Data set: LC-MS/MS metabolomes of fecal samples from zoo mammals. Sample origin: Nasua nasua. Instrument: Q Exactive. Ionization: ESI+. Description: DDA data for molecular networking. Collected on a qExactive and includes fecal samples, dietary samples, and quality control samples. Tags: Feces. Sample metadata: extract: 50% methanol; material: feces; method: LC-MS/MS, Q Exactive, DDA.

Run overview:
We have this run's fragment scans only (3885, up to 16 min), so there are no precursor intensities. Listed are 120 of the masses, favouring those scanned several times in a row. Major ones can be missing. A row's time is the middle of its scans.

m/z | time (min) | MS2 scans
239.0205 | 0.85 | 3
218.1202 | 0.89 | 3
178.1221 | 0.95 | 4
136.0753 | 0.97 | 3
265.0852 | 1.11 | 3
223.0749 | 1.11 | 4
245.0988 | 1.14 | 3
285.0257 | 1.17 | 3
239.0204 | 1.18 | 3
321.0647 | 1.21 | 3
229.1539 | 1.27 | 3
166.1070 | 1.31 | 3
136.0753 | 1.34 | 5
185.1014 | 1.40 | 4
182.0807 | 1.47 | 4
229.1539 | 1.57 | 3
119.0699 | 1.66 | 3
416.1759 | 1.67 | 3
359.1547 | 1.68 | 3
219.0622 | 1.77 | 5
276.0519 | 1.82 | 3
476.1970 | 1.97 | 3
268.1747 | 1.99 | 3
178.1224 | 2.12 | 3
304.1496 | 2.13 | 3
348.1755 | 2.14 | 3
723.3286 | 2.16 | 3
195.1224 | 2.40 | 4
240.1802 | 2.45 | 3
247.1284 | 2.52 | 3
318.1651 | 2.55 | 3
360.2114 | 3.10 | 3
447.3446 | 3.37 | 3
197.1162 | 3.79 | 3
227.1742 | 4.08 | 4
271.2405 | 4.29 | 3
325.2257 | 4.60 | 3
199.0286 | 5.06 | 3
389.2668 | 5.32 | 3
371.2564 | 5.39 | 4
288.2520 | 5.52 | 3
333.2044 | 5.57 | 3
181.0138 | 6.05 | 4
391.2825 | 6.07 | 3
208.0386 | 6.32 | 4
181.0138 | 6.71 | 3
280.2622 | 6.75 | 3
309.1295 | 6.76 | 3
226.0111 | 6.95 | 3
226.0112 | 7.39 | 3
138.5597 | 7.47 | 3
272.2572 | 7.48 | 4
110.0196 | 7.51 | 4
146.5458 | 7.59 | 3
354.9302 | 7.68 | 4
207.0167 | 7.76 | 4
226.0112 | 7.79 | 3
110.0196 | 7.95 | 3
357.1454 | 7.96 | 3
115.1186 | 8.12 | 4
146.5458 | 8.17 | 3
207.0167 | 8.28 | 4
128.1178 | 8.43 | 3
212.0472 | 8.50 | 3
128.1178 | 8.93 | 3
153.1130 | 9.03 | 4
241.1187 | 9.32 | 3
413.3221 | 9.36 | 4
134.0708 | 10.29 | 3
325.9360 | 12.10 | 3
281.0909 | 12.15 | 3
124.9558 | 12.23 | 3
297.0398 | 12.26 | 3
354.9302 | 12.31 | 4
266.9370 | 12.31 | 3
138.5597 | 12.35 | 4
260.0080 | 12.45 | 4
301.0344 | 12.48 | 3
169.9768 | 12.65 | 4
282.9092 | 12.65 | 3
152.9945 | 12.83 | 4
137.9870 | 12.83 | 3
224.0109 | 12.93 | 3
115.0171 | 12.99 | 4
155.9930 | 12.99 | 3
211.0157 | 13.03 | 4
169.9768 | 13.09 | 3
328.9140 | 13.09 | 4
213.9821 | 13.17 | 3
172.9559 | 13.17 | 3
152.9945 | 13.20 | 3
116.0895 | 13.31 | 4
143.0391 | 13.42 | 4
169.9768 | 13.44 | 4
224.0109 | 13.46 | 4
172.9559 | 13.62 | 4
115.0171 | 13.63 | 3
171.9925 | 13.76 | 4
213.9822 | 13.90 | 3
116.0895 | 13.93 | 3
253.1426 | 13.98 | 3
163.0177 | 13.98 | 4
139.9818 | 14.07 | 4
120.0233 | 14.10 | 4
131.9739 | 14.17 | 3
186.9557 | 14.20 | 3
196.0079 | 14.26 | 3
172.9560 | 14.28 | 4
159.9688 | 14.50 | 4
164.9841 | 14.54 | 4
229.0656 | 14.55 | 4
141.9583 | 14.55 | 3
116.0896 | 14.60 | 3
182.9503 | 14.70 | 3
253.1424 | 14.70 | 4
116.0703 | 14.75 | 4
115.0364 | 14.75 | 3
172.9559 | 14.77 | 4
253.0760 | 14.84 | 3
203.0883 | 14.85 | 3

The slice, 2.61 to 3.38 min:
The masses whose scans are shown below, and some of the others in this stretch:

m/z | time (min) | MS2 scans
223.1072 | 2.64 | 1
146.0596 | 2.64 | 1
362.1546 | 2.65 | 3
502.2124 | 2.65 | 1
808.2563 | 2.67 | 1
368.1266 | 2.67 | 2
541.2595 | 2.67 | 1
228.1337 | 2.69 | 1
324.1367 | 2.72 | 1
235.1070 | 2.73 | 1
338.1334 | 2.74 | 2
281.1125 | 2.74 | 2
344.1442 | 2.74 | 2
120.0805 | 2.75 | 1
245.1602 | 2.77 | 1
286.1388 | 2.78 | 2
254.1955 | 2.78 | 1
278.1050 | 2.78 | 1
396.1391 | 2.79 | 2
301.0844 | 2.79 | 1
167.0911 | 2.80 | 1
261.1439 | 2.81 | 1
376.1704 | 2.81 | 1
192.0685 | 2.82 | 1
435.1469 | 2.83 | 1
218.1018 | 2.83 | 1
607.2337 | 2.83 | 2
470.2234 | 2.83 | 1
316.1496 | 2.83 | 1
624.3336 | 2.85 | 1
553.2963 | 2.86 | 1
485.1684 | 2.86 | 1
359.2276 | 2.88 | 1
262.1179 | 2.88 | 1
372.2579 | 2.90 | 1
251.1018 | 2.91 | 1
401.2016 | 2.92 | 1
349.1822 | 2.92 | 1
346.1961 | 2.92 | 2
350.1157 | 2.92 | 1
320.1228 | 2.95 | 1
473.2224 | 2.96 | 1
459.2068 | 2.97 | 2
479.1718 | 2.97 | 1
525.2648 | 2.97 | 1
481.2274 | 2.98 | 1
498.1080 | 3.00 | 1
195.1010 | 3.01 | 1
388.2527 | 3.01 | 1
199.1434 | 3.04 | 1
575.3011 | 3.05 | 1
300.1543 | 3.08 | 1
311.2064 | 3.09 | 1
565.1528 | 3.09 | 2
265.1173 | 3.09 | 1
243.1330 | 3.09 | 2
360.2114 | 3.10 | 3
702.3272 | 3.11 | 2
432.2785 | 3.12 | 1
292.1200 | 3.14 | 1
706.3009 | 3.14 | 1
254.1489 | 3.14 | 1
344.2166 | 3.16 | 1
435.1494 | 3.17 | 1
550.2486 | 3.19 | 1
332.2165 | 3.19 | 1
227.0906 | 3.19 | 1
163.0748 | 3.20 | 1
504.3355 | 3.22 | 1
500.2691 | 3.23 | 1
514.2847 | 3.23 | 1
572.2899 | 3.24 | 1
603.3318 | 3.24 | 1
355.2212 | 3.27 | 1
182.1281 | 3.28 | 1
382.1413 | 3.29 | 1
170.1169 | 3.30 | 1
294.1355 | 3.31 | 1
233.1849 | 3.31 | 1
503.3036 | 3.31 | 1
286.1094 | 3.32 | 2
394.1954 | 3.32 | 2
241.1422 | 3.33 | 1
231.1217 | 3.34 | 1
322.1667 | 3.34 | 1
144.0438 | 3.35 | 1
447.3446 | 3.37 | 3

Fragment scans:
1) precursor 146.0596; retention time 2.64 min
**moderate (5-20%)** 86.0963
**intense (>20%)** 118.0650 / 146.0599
Composition C9H8NO+; not identified further. This scan alone may not settle the call. Confidence 0.97.
Peaks: 118.0650 C8H8N+ | 146.0599 C9H8NO+ precursor

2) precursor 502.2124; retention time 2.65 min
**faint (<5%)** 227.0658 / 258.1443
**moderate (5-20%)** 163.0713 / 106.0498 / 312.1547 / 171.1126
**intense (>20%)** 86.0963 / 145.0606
Low-mass fragments fit 171.1126 C8H15N2O2+, 145.0606 C5H9N2O3+, 106.0498 C3H8NO3+, 86.0963 C5H12N+. Commonly read as 86.0963 (leucine or isoleucine immonium), though other structures fit. Candidate ion formulas, none certain: C20H32N5O10+, score 0.15. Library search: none.

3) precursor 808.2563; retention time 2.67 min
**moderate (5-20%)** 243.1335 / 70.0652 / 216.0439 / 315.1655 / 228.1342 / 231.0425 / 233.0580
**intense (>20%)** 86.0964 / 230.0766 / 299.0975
Low-mass fragments fit 86.0964 C5H12N+, 70.0652 C4H8N+. Commonly read as 70.0652 (proline immonium), though other structures fit. No formula scored well. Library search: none.

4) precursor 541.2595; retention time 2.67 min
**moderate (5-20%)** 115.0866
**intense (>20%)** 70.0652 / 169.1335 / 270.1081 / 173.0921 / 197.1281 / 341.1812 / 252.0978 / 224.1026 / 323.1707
Low-mass fragments fit 173.0921 C7H13N2O3+, 169.1335 C9H17N2O+, 115.0866 C5H11N2O+, 70.0652 C4H8N+. Commonly read as 70.0652 (proline immonium), though other structures fit. Candidate ion formulas, none certain: C23H37N6O9+, score 0.10. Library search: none.

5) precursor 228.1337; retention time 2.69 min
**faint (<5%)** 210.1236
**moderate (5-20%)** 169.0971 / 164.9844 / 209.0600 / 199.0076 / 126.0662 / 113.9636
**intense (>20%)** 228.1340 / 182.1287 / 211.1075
Ion formula probably C10H18N3O3+. This ion alone may not settle the call. Confidence 0.82.
Peaks: 126.0662 C5H8N3O+ | 169.0971 C8H13N2O2+ | 182.1287 C9H16N3O+ | 210.1236 C10H16N3O2+ | 211.1075 C10H15N2O3+ | 228.1340 C10H18N3O3+ precursor

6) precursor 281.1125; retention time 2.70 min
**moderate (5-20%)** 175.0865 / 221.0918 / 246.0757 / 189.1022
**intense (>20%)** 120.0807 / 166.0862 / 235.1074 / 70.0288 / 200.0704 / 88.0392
[M+H]+ of C13H16N2O5; best candidate, uncertain: beta-aspartyl-phenylalanine, NC(CC(=O)NC(Cc1ccccc1)C(=O)O)C(=O)O. Confidence 0.59.
Peaks: 70.0288 C3H4NO+ | 88.0392 C3H6NO2+ | 120.0807 C8H10N+ | 166.0862 C9H12NO2+ | 175.0865 C10H11N2O+ | 189.1022 C11H13N2O+ | 200.0704 C12H10NO2+ | 221.0918 C11H13N2O3+ | 235.1074 C12H15N2O3+ | 246.0757 C13H12NO4+
Candidates for C13H16N2O5 [M+H]+, with the chance of each: beta-aspartyl-phenylalanine, NC(CC(=O)NC(Cc1ccccc1)C(=O)O)C(=O)O: 0.59 | Asp-Phe, NC(CC(=O)O)C(=O)NC(Cc1ccccc1)C(=O)O: 0.05 | none of these: 0.36

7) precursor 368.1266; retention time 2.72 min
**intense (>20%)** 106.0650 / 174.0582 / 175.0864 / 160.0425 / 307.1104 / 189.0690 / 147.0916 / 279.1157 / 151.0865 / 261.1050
[M+H]+ of C16H21N3O5S; a weak lead is CC1(C)SC(C(NC(=O)C(N)c2ccccc2)C(=O)O)NC1C(=O)O or something close to it. Confidence 0.60. Class: Carboxylic acids and derivatives.
Peaks: 106.0650 C7H8N+ | 147.0916 C9H11N2+ | 151.0865 C8H11N2O+ | 160.0425 C6H10NO2S+ | 174.0582 C7H12NO2S+ | 175.0864 C10H11N2O+ | 261.1050 C14H17N2OS+ | 279.1157 C14H19N2O2S+ | 307.1104 C15H19N2O3S+

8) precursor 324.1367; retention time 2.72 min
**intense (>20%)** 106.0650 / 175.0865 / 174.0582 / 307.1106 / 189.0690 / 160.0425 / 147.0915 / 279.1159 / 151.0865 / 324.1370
[M+H]+ of C15H21N3O3S, probably CC1(C)SC(CNC(=O)C(N)c2ccccc2)NC1C(=O)O. Confidence 0.71. Class: Carboxylic acids and derivatives.
Peaks: 106.0650 C7H8N+ (*C(N)c1ccccc1) | 147.0915 C9H11N2+ | 151.0865 C8H11N2O+ (*NC(=O)C(N)c1ccccc1) | 160.0425 C6H10NO2S+ (*C1NC(C(=O)O)C(C)(C)S1) | 174.0582 C7H12NO2S+ (*CC1NC(C(=O)O)C(C)(C)S1) | 175.0865 C10H11N2O+ | 189.0690 C7H13N2O2S+ (*NCC1NC(C(=O)O)C(C)(C)S1) | 279.1159 C14H19N2O2S+ | 307.1106 C15H19N2O3S+ | 324.1370 C15H22N3O3S+ precursor
Candidates for C15H21N3O3S [M+H]+, with the chance of each: CC1(C)SC(CNC(=O)C(N)c2ccccc2)NC1C(=O)O: 0.71 | none of these: 0.29

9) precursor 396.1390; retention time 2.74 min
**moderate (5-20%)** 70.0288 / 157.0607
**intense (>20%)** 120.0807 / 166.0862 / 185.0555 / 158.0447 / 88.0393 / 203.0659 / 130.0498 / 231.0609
Likely formula C17H21N3O8 ([M+H]+, ion C17H22N3O8+). Confidence 0.96.
Peaks: 70.0288 C3H4NO+ | 88.0393 C3H6NO2+ | 120.0807 C8H10N+ | 130.0498 C5H8NO3+ | 157.0607 C6H9N2O3+ | 158.0447 C6H8NO4+ | 166.0862 C9H12NO2+ | 185.0555 C7H9N2O4+ | 203.0659 C7H11N2O5+ | 231.0609 C8H11N2O6+
Candidates for C17H21N3O8 [M+H]+, with the chance of each: NC(CC(=O)NC(CC(=O)O)C(=O)NC(Cc1ccccc1)C(=O)O)C(=O)O: 0.20 | Asp-Asp-Phe, NC(CC(=O)O)C(=O)NC(CC(=O)O)C(=O)NC(Cc1ccccc1)C(=O)O: 0.16 | none of these: 0.64

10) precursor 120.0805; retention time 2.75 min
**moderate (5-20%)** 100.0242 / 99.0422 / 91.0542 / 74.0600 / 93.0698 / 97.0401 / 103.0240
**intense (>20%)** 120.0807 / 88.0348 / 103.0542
Composition C8H10N+; not identified further. Possibly formed in the source.

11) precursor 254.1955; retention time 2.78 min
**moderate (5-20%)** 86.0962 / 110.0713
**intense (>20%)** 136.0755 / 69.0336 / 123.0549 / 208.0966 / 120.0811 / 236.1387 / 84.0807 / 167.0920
Low-mass fragments fit 84.0807 C5H10N+. Commonly read as 84.0807 (lysine or pipecolate immonium), though other structures fit. No formula scored well. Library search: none.

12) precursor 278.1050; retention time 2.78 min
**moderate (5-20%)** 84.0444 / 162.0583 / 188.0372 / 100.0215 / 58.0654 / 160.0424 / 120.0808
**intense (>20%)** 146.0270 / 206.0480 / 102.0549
Likely formula C11H19NO5S ([M+H]+, ion C11H20NO5S+). Confidence 0.83. Class: Carboxylic acids and derivatives.
Peaks: 58.0654 C3H8N+ | 84.0444 C4H6NO+ | 100.0215 C4H6NS+ | 102.0549 C4H8NO2+ | 120.0808 C8H10N+ | 146.0270 C5H8NO2S+ | 160.0424 C6H10NO2S+ | 162.0583 C6H12NO2S+ | 188.0372 C7H10NO3S+ | 206.0480 C7H12NO4S+

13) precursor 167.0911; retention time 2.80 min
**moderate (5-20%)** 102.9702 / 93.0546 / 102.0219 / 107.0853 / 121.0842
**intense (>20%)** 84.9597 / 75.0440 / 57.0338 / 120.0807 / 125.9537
Low-mass fragments fit 93.0546 C3H9O3+, 75.0440 C3H7O2+. No formula scored well. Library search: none.

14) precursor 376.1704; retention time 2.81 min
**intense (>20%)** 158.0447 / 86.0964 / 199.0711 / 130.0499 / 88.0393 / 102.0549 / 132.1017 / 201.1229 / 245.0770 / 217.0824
Ion formula probably C15H26N3O8+. Confidence 0.80.
Peaks: 86.0964 C5H12N+ | 88.0393 C3H6NO2+ | 102.0549 C4H8NO2+ | 130.0499 C5H8NO3+ | 132.1017 C6H14NO2+ | 158.0447 C6H8NO4+ | 199.0711 C8H11N2O4+ | 201.1229 C9H17N2O3+ | 217.0824 C8H13N2O5+ | 245.0770 C9H13N2O6+
Candidates for C15H25N3O8 [M+H]+, with the chance of each: Glu-Asp-Leu, CC(C)CC(NC(=O)C(CC(=O)O)NC(=O)C(N)CCC(=O)O)C(=O)O: 0.15 | Asp-Glu-Leu, CC(C)CC(NC(=O)C(CCC(=O)O)NC(=O)C(N)CC(=O)O)C(=O)O: 0.14 | Glu-Asp-Ile, CCC(C)C(NC(=O)C(CC(=O)O)NC(=O)C(N)CCC(=O)O)C(=O)O: 0.08 | Asp-Glu-Ile, CCC(C)C(NC(=O)C(CCC(=O)O)NC(=O)C(N)CC(=O)O)C(=O)O: 0.07 | none of these: 0.56

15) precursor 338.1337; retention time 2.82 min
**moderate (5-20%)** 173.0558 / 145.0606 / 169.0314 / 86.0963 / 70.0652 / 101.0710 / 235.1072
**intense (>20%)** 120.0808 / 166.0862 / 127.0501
Likely Gly-Asp-Phe, NCC(=O)NC(CC(=O)O)C(=O)NC(Cc1ccccc1)C(=O)O or a close isomer (C15H19N3O6, [M+H]+). Confidence 0.71. Class: Carboxylic acids and derivatives.
Peaks: 70.0652 C4H8N+ | 86.0963 C5H12N+ | 101.0710 C4H9N2O+ | 120.0808 C8H10N+ | 127.0501 C5H7N2O2+ | 145.0606 C5H9N2O3+ | 166.0862 C9H12NO2+ | 173.0558 C6H9N2O4+ | 235.1072 C12H15N2O3+

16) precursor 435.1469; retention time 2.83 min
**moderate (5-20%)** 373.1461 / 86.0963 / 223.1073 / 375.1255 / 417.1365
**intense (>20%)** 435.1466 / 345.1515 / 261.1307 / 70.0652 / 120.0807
Candidate ion formulas, none certain: C23H23N4O3S+, score 0.56. Top candidate: [M+H]+ of C23H22N4O3S. If C23H23N4O3S+: peaks explained: 417.1365 C23H21N4O2S+, 375.1255 C21H19N4OS+, 223.1073 C11H15N2O3+, 120.0807 C8H10N+, 86.0963 C5H12N+, 70.0652 C4H8N+. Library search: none.

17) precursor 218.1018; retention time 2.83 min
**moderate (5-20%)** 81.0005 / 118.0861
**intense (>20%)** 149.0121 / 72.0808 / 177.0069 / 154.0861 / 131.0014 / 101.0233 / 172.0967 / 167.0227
Composition C9H16NO5+; not identified further. Much of the strong signal is not assigned to this ion.

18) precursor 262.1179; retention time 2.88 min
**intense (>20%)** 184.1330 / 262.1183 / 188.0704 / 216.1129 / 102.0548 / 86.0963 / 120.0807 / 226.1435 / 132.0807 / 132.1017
Ion formula probably C13H16N3O3+. Confidence 0.76. Class: Carboxylic acids and derivatives.
Peaks: 86.0963 C5H12N+ | 102.0548 C4H8NO2+ | 120.0807 C8H10N+ | 132.0807 C9H10N+ | 188.0704 C11H10NO2+ | 216.1129 C12H14N3O+ | 262.1183 C13H16N3O3+ precursor

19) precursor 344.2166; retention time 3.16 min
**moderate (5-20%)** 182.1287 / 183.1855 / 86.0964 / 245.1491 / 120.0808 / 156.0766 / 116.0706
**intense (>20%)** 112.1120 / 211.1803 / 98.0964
Ion formula probably C16H30N3O5+. Confidence 0.70.
Peaks: 86.0964 C5H12N+ | 98.0964 C6H12N+ | 112.1120 C7H14N+ | 116.0706 C5H10NO2+ | 120.0808 C8H10N+ | 156.0766 C6H10N3O2+ | 182.1287 C9H16N3O+ | 183.1855 C11H23N2+ | 211.1803 C12H23N2O+ | 245.1491 C11H21N2O4+

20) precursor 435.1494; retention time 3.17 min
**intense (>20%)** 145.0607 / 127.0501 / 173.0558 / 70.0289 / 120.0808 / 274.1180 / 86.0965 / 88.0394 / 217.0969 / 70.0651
Ion formula probably C19H23N4O8+. Confidence 0.80.
Peaks: 70.0289 C3H4NO+ | 70.0651 C4H8N+ | 86.0965 C5H12N+ | 88.0394 C3H6NO2+ | 120.0808 C8H10N+ | 127.0501 C5H7N2O2+ | 145.0607 C5H9N2O3+ | 173.0558 C6H9N2O4+ | 217.0969 C12H13N2O2+ | 274.1180 C14H16N3O3+

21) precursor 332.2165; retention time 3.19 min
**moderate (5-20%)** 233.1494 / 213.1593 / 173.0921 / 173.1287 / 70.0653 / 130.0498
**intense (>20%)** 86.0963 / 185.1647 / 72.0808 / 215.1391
Likely formula C15H29N3O5 ([M+H]+, ion C15H30N3O5+). Confidence 0.97.
Peaks: 70.0653 C4H8N+ | 72.0808 C4H10N+ | 86.0963 C5H12N+ | 130.0498 C5H8NO3+ | 173.0921 C7H13N2O3+ | 173.1287 C8H17N2O2+ | 185.1647 C10H21N2O+ | 213.1593 C11H21N2O2+ | 215.1391 C10H19N2O3+ | 233.1494 C10H21N2O4+
Candidates for C15H29N3O5 [M+H]+, with the chance of each: Leu-Val-Thr, CC(C)CC(N)C(=O)NC(C(=O)NC(C(=O)O)C(C)O)C(C)C: 0.09 | Ile-Val-Thr, CCC(C)C(N)C(=O)NC(C(=O)NC(C(=O)O)C(C)O)C(C)C: 0.03 | none of these: 0.88

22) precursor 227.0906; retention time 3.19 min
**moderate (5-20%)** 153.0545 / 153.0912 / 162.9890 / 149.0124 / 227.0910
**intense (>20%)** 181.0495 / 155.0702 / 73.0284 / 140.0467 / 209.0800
Formula C11H14O5 ([M+H]+), rings plus double bonds: 5. No structure assigned.
Peaks: 73.0284 C3H5O2+ | 140.0467 C7H8O3+• | 153.0545 C8H9O3+ | 153.0912 C9H13O2+ | 155.0702 C8H11O3+ | 181.0495 C9H9O4+ | 209.0800 C11H13O4+ | 227.0910 C11H15O5+ precursor

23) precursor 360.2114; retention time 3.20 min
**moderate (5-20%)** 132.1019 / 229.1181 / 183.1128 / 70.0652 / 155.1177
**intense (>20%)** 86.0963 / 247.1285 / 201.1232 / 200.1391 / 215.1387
Likely formula C16H29N3O6 ([M+H]+, ion C16H30N3O6+). Confidence 0.96.
Peaks: 70.0652 C4H8N+ | 86.0963 C5H12N+ | 132.1019 C6H14NO2+ | 155.1177 C8H15N2O+ | 183.1128 C9H15N2O2+ | 200.1391 C9H18N3O2+ | 201.1232 C9H17N2O3+ | 215.1387 C10H19N2O3+ | 229.1181 C10H17N2O4+ | 247.1285 C10H19N2O5+
Candidates for C16H29N3O6 [M+H]+, with the chance of each: Ile-Asp-Ile, CCC(C)C(N)C(=O)NC(CC(=O)O)C(=O)NC(C(=O)O)C(C)CC: 0.13 | Leu-Asp-Ile, CCC(C)C(NC(=O)C(CC(=O)O)NC(=O)C(N)CC(C)C)C(=O)O: 0.08 | Ile-Asp-Leu, CCC(C)C(N)C(=O)NC(CC(=O)O)C(=O)NC(CC(C)C)C(=O)O: 0.06 | Leu-Asp-Leu, CC(C)CC(N)C(=O)NC(CC(=O)O)C(=O)NC(CC(C)C)C(=O)O: 0.06 | none of these: 0.67

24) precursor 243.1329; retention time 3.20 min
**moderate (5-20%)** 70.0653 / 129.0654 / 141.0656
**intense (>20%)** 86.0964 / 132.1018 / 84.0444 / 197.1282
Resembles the [M+H]+ spectrum of Pyroglutamylvaline (CC(C)C(NC(=O)C1CCC(=O)N1)C(=O)O, m/z 229.1183); the precursor differs by +CH2. 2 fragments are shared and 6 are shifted. So [M+H]+ of C11H18N2O4. Suggests one more CH2 (methylated form or homolog). Treat the relationship as a lead only.
Peaks: 70.0653 C4H8N+ | 84.0444 C4H6NO+ | 86.0964 C5H12N+ | 129.0654 C5H9N2O2+ | 132.1018 C6H14NO2+ | 197.1282 C10H17N2O2+

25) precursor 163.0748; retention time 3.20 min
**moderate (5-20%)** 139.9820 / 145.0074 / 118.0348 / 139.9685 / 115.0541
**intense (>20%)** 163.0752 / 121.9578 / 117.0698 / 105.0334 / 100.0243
Ion formula probably C10H11O2+.

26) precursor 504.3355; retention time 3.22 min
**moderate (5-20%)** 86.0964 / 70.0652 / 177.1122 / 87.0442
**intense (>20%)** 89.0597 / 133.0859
Likely formula C22H46O11 ([M+NH4]+, ion C22H50NO11+). Confidence 0.96. Class: Organooxygen compounds.
Peaks: 87.0442 C4H7O2+ | 89.0597 C4H9O2+ | 133.0859 C6H13O3+ | 177.1122 C8H17O4+
Candidates for C22H46O11 [M+NH4]+, with the chance of each: CC(O)COC(C)COCCOCCOCCOCCOCCOCCOCCOCCO (in silico): 0.08 | COCCOCCOCCOCCOCCOCCOCCOCCOCCOCCOC: 0.08 | COCCOCCOCCOCCOCCOCCOCCOCCOCCOCCCO: 0.03 | none of these: 0.81

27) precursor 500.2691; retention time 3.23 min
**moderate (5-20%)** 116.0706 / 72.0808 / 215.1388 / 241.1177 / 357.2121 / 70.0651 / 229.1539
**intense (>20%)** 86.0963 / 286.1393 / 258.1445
Likely formula C22H37N5O8 ([M+H]+, ion C22H38N5O8+). Confidence 0.97. Class: Polypeptides.
Peaks: 70.0651 C4H8N+ | 72.0808 C4H10N+ | 86.0963 C5H12N+ | 116.0706 C5H10NO2+ | 215.1388 C10H19N2O3+ | 229.1539 C11H21N2O3+ | 241.1177 C11H17N2O4+ | 258.1445 C11H20N3O4+ | 286.1393 C12H20N3O5+ | 357.2121 C16H29N4O5+
Candidates for C22H37N5O8 [M+H]+, with the chance of each: CCC(C)C(NC(=O)CNC(=O)C(N)CC(=O)O)C(=O)NC(C(=O)N1CCCC1C(=O)O)C(C)C (in silico): 0.12 | none of these: 0.88

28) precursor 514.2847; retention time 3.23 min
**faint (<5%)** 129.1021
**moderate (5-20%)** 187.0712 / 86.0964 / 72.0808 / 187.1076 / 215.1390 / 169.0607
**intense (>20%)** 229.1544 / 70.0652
Composition C23H40N5O8+; not identified further. Confidence 0.99.
Peaks: 70.0652 C4H8N+ | 72.0808 C4H10N+ | 86.0964 C5H12N+ | 129.1021 C6H13N2O+ | 169.0607 C7H9N2O3+ | 187.0712 C7H11N2O4+ | 187.1076 C8H15N2O3+ | 215.1390 C10H19N2O3+ | 229.1544 C11H21N2O3+

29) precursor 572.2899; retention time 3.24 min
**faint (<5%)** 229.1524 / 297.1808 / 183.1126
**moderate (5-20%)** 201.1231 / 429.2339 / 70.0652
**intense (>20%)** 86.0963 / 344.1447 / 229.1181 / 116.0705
Likely formula C25H41N5O10 ([M+H]+, ion C25H42N5O10+). Confidence 0.99. Class: Polypeptides.
Peaks: 70.0652 C4H8N+ | 86.0963 C5H12N+ | 116.0705 C5H10NO2+ | 183.1126 C9H15N2O2+ | 201.1231 C9H17N2O3+ | 229.1181 C10H17N2O4+ | 297.1808 C15H25N2O4+ | 344.1447 C14H22N3O7+ | 429.2339 C19H33N4O7+

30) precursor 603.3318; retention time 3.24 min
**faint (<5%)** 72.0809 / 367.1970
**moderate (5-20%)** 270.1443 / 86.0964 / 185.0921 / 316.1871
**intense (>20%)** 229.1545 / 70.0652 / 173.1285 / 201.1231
Likely formula C26H46N6O10 ([M+H]+, ion C26H47N6O10+). Confidence 0.98. Class: Polypeptides.
Peaks: 70.0652 C4H8N+ | 72.0809 C4H10N+ | 86.0964 C5H12N+ | 173.1285 C8H17N2O2+ | 185.0921 C8H13N2O3+ | 201.1231 C9H17N2O3+ | 229.1545 C11H21N2O3+ | 270.1443 C12H20N3O4+ | 316.1871 C14H26N3O5+

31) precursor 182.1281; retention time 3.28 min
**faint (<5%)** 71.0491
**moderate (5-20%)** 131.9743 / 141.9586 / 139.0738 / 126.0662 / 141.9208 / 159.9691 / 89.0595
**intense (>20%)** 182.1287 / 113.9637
Ion formula probably C9H16N3O+. The call may need more than this one scan.

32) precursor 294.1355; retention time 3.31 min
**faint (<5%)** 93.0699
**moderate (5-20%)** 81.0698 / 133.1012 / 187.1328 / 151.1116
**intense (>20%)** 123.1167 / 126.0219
Likely formula C12H23NO5S ([M+H]+, ion C12H24NO5S+). Confidence 0.87.
Peaks: 81.0698 C6H9+ | 93.0699 C7H9+ | 123.1167 C9H15+ | 126.0219 C2H8NO3S+ | 133.1012 C10H13+ | 151.1116 C10H15O+ | 187.1328 C10H19O3+

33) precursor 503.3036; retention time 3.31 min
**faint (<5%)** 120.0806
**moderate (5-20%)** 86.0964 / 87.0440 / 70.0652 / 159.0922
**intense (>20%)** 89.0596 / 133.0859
Low-mass fragments fit 159.0922 C10H11N2+, 133.0859 C6H13O3+, 89.0596 C4H9O2+, 87.0440 C4H7O2+, 86.0964 C5H12N+, 70.0652 C4H8N+. Commonly read as 133.0859 (polyethylene glycol unit), 89.0596 (polyethylene glycol unit), though other structures fit. No formula scored well. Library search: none.

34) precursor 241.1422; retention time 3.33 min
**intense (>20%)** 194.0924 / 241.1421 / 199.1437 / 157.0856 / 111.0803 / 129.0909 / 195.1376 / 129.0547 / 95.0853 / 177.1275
Ion formula probably C13H21O4+. Confidence 0.51.
Peaks: 95.0853 C7H11+ | 111.0803 C7H11O+ | 129.0547 C6H9O3+ | 129.0909 C7H13O2+ | 157.0856 C8H13O3+ | 177.1275 C12H17O+ | 195.1376 C12H19O2+ | 241.1421 C13H21O4+ precursor

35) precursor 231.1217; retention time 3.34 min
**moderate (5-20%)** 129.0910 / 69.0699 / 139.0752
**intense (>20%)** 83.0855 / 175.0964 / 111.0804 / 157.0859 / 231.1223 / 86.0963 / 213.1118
Mass differences fit H2O to 213.1118, C6H10O5 to 69.0699. Low-mass fragments fit 157.0859 C8H13O3+, 129.0910 C7H13O2+, 111.0804 C7H11O+, 86.0963 C5H12N+, 83.0855 C6H11+, 69.0699 C5H9+. Commonly read as 86.0963 (leucine or isoleucine immonium), though other structures fit. No formula scored well. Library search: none.

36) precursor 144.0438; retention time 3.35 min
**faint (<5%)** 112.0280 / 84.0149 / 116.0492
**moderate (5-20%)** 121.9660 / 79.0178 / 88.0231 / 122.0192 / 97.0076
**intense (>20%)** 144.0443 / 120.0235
Ion formula probably C9H6NO+. The call may need more than this one scan.

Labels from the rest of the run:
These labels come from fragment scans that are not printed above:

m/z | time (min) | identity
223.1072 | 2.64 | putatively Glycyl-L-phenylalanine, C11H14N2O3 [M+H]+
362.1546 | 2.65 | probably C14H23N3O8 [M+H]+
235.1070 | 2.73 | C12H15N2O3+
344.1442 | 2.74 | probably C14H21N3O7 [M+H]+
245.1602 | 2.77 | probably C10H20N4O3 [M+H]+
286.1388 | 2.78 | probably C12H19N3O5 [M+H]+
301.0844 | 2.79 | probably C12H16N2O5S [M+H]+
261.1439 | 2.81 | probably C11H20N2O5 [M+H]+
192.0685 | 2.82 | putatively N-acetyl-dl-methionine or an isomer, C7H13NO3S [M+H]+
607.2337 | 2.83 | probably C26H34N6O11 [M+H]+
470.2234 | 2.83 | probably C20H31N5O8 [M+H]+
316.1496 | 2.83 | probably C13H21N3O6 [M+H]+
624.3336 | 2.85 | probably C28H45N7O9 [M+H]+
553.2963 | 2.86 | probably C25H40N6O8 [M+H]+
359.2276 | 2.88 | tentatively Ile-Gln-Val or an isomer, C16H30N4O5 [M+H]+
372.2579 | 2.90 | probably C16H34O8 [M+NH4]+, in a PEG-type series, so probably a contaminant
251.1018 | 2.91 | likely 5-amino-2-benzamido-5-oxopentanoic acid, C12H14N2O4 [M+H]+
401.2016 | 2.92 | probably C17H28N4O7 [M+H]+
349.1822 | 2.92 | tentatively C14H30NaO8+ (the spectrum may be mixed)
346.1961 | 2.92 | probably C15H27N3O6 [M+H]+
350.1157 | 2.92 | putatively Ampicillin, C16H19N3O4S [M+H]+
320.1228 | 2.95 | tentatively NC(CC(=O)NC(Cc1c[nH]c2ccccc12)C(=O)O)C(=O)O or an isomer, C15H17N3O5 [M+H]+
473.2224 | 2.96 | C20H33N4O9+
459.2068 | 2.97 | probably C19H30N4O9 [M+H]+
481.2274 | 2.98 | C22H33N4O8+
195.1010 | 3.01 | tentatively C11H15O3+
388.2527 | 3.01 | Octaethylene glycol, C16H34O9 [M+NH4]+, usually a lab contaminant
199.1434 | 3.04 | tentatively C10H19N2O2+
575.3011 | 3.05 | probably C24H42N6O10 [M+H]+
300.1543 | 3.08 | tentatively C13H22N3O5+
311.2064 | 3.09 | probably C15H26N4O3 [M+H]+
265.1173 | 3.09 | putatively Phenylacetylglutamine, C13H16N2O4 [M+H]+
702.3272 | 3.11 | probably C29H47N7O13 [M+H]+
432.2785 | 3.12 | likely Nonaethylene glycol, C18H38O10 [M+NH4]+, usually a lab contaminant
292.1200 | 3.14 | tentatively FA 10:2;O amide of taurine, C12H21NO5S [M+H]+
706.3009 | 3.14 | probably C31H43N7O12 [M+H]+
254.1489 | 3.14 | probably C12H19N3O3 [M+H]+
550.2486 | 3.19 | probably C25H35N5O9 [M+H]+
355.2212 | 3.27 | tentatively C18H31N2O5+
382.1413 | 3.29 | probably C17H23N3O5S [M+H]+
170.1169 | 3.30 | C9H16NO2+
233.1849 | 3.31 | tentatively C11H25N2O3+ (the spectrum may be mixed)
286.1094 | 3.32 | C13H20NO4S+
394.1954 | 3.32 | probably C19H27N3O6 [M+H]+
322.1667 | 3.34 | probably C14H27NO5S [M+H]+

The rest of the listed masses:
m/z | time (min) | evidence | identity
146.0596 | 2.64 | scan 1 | probably C9H8NO+
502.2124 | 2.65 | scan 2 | no label
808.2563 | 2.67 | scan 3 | no label
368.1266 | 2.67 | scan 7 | tentatively CC1(C)SC(C(NC(=O)C(N)c2ccccc2)C(=O)O)NC1C(=O)O or an isomer, C16H21N3O5S [M+H]+
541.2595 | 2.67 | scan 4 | no label
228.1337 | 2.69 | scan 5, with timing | probably [M+H-NH3]+ of the molecule that gives 245.1602 (C10H20N4O3)
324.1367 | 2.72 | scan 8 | likely CC1(C)SC(CNC(=O)C(N)c2ccccc2)NC1C(=O)O, C15H21N3O3S [M+H]+
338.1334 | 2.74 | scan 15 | likely Gly-Asp-Phe or an isomer, C15H19N3O6 [M+H]+
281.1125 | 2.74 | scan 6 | tentatively beta-aspartyl-phenylalanine, C13H16N2O5 [M+H]+
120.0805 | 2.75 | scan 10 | probably C8H10N+
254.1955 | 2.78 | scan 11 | no label
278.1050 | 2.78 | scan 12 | probably C11H19NO5S [M+H]+
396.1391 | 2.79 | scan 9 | probably C17H21N3O8 [M+H]+
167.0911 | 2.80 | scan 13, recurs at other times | no label (perhaps background, or a peak's tail)
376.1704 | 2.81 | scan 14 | tentatively C15H26N3O8+
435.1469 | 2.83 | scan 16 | no label
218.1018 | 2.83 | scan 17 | probably C9H16NO5+ (the spectrum may be mixed)
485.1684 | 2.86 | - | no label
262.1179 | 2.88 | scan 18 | tentatively C13H16N3O3+
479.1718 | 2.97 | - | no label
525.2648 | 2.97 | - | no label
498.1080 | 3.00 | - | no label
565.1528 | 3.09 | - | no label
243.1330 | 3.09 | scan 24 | probably C11H18N2O4 [M+H]+
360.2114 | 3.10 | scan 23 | probably C16H29N3O6 [M+H]+
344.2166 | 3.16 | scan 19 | tentatively C16H30N3O5+
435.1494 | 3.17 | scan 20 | tentatively C19H23N4O8+
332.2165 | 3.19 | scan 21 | probably C15H29N3O5 [M+H]+
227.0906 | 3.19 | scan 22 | probably C11H14O5 [M+H]+
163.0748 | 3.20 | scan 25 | tentatively C10H11O2+
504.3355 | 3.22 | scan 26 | probably C22H46O11 [M+NH4]+, in a PEG-type series, so probably a contaminant
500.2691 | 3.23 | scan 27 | probably C22H37N5O8 [M+H]+
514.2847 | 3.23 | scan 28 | C23H40N5O8+
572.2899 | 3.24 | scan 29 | probably C25H41N5O10 [M+H]+
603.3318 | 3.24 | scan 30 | probably C26H46N6O10 [M+H]+
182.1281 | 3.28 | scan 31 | tentatively C9H16N3O+
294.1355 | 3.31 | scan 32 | probably C12H23NO5S [M+H]+
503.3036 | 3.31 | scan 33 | no label
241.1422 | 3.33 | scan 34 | tentatively C13H21O4+
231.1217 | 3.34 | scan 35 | no label
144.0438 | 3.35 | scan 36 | tentatively C9H6NO+
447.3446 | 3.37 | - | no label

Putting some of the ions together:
- At 2.77 min, 2 masses probably come from one molecule, C10H20N4O3: 245.1602 [M+H]+ and 228.1337 [M+H-NH3]+.